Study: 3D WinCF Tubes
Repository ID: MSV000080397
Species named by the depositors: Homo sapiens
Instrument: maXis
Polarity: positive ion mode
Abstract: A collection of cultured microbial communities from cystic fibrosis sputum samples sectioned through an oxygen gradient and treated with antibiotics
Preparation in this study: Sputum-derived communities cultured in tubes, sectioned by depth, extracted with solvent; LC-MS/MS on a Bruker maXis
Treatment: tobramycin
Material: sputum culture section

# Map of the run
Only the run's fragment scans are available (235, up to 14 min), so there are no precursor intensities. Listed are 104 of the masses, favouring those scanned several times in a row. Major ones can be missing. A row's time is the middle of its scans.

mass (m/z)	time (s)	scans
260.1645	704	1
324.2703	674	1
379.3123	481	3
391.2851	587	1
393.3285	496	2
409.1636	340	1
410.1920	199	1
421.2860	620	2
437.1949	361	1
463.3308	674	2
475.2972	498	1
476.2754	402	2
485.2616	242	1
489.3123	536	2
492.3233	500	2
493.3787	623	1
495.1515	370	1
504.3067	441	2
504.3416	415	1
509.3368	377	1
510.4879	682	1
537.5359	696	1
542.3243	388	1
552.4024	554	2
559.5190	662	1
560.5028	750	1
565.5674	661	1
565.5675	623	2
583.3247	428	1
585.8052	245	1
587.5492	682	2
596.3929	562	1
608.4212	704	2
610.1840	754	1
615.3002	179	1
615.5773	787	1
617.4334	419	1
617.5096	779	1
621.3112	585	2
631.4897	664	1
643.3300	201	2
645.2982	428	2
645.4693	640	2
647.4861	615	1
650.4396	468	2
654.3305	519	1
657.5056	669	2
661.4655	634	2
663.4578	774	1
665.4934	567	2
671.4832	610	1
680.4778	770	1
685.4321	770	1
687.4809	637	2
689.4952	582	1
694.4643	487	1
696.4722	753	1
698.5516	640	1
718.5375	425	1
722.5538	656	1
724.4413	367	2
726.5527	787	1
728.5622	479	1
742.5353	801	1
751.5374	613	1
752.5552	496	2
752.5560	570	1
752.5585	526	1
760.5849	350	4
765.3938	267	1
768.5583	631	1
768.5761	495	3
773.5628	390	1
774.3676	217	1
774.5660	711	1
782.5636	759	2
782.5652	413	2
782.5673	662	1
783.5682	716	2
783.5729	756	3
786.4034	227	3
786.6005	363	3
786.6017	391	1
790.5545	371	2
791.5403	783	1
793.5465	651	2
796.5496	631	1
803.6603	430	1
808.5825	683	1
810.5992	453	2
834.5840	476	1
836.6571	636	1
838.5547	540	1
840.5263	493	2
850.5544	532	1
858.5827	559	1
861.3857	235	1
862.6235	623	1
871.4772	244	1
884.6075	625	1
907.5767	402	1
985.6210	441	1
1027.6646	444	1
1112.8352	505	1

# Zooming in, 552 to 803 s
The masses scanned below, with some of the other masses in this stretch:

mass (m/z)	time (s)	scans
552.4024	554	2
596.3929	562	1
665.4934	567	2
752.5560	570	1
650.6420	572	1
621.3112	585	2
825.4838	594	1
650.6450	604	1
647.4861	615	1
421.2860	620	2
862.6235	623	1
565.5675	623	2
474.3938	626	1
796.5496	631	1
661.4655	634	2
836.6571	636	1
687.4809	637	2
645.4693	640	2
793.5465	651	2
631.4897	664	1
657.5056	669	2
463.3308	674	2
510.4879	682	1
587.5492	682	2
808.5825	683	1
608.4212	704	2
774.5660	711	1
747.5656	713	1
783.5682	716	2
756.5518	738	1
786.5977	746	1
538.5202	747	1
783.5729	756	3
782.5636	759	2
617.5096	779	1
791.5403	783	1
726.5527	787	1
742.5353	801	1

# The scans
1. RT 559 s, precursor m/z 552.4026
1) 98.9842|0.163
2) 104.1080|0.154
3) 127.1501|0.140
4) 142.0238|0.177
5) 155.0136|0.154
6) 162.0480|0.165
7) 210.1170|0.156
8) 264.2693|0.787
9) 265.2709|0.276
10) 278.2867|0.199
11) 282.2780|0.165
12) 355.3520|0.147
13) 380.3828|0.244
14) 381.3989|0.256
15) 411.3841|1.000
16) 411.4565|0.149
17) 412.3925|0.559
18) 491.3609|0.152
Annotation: LPE 23:0, C28H58NO7P, [M+H]+; lysophosphatidylethanolamine by its class-specific fragments.
Fragment ions:
98.9842: H4O4P+
264.2693: C18H34N+
282.2780: C18H36NO+
411.3841: C26H51O3+

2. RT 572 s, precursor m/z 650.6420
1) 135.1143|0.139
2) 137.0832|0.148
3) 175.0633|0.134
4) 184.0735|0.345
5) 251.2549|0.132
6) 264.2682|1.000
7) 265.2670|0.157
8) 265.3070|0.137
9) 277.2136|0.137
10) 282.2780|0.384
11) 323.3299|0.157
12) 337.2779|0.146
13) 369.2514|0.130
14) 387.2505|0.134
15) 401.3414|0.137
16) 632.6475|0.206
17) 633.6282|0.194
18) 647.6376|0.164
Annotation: Fragments are those of a ceramide. Mass fits Cer 18:1;O2/24:0, C42H83NO3, as [M+H]+.
Fragment ions:
264.2682: C18H34N+
277.2136: C18H29O2+
282.2780: C18H36NO+
323.3299: C22H43O+

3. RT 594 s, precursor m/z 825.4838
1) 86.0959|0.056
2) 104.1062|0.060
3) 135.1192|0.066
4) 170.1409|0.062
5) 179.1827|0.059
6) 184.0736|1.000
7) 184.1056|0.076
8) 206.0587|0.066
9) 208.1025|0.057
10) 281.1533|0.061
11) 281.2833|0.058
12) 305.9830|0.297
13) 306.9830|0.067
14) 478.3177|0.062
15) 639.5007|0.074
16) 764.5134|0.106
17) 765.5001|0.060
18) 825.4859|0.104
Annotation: By mass alone: 104.1062 C5H14NO+, 86.0959 C5H12N+. Formula: undetermined. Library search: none.

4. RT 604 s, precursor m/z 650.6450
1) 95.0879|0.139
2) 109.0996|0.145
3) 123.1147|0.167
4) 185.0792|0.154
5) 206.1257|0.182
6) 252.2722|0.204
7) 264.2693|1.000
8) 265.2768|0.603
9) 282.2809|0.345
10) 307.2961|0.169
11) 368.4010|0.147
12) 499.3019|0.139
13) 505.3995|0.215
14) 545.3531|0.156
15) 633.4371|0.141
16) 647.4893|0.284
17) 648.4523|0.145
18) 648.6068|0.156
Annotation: Cer 18:1;O2/24:0, C42H83NO3, [M+H]+; ceramide by its class-specific fragments.
Fragment ions:
109.0996: C8H13+
264.2693: C18H34N+
307.2961: C21H39O+

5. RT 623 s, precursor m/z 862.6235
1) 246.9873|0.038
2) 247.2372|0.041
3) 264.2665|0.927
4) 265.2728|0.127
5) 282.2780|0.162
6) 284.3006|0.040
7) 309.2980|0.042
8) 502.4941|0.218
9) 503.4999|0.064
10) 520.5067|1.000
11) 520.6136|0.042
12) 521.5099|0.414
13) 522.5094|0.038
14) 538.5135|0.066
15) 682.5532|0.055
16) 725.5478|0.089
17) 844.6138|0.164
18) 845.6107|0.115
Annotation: Tentative: Hex2Cer 18:1;O2/16:0 (C46H87NO13, [M+H]+).
Fragment ions:
264.2665: C18H34N+
282.2780: C18H36NO+
502.4941: C34H64NO+
520.5067: C34H66NO2+
844.6138: C46H86NO12+ (H2O lost)

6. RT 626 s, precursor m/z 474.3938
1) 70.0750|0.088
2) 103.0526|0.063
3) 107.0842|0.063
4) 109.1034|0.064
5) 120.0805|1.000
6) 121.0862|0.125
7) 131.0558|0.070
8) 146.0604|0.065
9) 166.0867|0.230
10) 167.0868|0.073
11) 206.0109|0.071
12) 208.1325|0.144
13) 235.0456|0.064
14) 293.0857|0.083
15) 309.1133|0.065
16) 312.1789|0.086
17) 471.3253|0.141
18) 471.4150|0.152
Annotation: The ion is C30H52NO3+. (p = 0.99).
Fragment ions:
103.0526: C8H7+
107.0842: C8H11+
120.0805: C8H10N+
146.0604: C9H8NO+
166.0867: C9H12NO2+
208.1325: C12H18NO2+

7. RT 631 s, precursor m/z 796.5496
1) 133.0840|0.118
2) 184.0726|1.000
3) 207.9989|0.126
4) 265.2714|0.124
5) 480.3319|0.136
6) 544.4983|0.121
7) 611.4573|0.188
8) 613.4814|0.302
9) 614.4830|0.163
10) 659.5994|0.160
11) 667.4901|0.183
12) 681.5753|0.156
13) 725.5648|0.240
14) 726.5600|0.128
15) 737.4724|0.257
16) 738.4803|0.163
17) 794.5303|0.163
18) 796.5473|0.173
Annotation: Ion formula probably C44H79NO9P+. (p = 0.59).
Fragment ions:
207.9989: C5H7NO6P+
480.3319: C27H46NO6+
611.4573: C32H68O8P+
659.5994: C43H79O4+
737.4724: C41H70O9P+ (C3H9N lost)
796.5473: C44H79NO9P+ precursor

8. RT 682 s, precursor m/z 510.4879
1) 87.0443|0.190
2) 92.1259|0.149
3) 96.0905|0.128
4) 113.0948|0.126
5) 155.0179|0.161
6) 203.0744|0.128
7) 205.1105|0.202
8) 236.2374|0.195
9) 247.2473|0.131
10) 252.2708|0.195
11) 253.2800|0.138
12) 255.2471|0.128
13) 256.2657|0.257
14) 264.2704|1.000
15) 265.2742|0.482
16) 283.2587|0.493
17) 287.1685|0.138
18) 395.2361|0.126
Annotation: Lipid: Cer 18:1;O2/14:0 (C32H63NO3, [M+H]+).
Fragment ions:
87.0443: C4H7O2+
113.0948: C7H13O+
236.2374: C16H30N+

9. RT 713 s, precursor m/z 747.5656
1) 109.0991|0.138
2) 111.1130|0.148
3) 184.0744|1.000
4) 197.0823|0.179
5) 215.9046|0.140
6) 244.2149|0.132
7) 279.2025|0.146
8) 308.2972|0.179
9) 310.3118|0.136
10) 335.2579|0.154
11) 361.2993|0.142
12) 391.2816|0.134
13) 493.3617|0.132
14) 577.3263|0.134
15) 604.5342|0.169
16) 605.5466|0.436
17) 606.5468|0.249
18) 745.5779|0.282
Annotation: Ion formula probably C40H80N2O8P+. (p = 0.81). Likely class: Glycerophospholipids.
Fragment ions:
310.3118: C20H40NO+
493.3617: C26H54O6P+
606.5468: C38H72NO4+

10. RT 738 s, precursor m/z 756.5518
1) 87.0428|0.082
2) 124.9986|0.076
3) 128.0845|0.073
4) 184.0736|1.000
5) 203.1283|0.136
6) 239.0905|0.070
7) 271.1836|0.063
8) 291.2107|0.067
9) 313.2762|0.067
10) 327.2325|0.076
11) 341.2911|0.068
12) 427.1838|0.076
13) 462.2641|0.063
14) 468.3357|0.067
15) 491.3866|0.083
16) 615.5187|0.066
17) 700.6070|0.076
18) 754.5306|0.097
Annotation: Lipid: PC 34:3 (C42H78NO8P, [M+H]+).
Fragment ions:
87.0428: C4H7O2+
124.9986: C2H6O4P+
203.1283: C10H19O4+
239.0905: C12H15O5+
291.2107: C22H27+
327.2325: C22H31O2+
491.3866: C27H56O5P+

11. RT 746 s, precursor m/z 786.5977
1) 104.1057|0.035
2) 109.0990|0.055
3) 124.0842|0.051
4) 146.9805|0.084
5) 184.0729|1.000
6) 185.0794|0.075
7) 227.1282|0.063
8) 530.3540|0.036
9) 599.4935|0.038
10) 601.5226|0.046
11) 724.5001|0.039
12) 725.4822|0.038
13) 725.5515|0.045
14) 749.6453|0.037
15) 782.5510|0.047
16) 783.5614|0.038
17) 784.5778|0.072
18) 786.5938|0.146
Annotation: The ion is C44H85NO8P+. (p = 0.98).
Fragment ions:
185.0794: C9H13O4+
227.1282: C12H19O4+
725.5515: C42H78O7P+ (C2H7NO lost)
786.5938: C44H85NO8P+ precursor

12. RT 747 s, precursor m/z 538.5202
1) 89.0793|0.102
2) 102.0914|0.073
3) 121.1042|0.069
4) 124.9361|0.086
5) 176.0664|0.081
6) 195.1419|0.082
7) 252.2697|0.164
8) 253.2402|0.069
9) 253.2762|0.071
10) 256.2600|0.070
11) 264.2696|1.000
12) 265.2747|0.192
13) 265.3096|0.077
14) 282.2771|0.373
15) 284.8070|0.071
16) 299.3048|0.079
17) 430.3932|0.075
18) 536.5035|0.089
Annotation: The fragments point to ceramide: Cer 18:1;O2/16:0, C34H67NO3, [M+H]+.
Fragment ions:
102.0914: C5H12NO+
252.2697: C17H34N+
264.2696: C18H34N+
282.2771: C18H36NO+

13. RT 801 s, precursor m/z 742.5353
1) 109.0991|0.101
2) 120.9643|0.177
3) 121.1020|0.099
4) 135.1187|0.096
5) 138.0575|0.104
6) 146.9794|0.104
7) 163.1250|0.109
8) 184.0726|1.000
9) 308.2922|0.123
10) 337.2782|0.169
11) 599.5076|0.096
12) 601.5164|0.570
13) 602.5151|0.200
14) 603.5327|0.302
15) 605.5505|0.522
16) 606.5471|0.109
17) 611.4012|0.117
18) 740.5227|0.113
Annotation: The ion is C41H77NO8P+. (p = 0.95). Likely class: Glycerophospholipids.
Fragment ions:
121.1020: C9H13+
308.2922: C20H38NO+
601.5164: C39H69O4+
602.5151: C38H68NO4+
603.5327: C39H71O4+
605.5505: C39H73O4+
611.4012: C34H60O7P+

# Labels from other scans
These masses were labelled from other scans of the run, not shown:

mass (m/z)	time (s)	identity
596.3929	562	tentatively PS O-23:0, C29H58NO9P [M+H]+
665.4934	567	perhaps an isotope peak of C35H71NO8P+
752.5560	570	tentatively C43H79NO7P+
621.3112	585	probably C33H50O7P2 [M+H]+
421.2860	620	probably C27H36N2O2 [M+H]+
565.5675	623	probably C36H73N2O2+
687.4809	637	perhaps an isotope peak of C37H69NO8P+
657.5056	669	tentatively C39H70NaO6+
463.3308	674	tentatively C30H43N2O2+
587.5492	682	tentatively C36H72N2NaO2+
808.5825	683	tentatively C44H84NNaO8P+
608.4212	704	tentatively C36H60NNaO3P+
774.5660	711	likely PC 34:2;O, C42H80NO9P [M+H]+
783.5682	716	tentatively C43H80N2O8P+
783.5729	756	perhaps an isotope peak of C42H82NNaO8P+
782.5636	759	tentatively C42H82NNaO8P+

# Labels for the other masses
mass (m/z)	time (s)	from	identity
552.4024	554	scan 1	LPE 23:0, C28H58NO7P [M+H]+
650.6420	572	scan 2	Cer 18:1;O2/24:0, C42H83NO3 [M+H]+
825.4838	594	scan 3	no label
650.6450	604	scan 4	Cer 18:1;O2/24:0, C42H83NO3 [M+H]+
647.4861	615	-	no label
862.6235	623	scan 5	tentatively Hex2Cer 18:1;O2/16:0 or an isomer, C46H87NO13 [M+H]+
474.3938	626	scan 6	C30H52NO3+
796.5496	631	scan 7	tentatively C44H79NO9P+
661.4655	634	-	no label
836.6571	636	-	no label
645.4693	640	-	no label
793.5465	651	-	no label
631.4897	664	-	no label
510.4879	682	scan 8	Cer 18:1;O2/14:0, C32H63NO3 [M+H]+
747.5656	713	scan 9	tentatively C40H80N2O8P+
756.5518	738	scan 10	PC 34:3, C42H78NO8P [M+H]+
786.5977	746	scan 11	C44H85NO8P+
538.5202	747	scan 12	Cer 18:1;O2/16:0, C34H67NO3 [M+H]+
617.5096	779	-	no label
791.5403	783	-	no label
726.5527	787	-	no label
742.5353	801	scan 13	C41H77NO8P+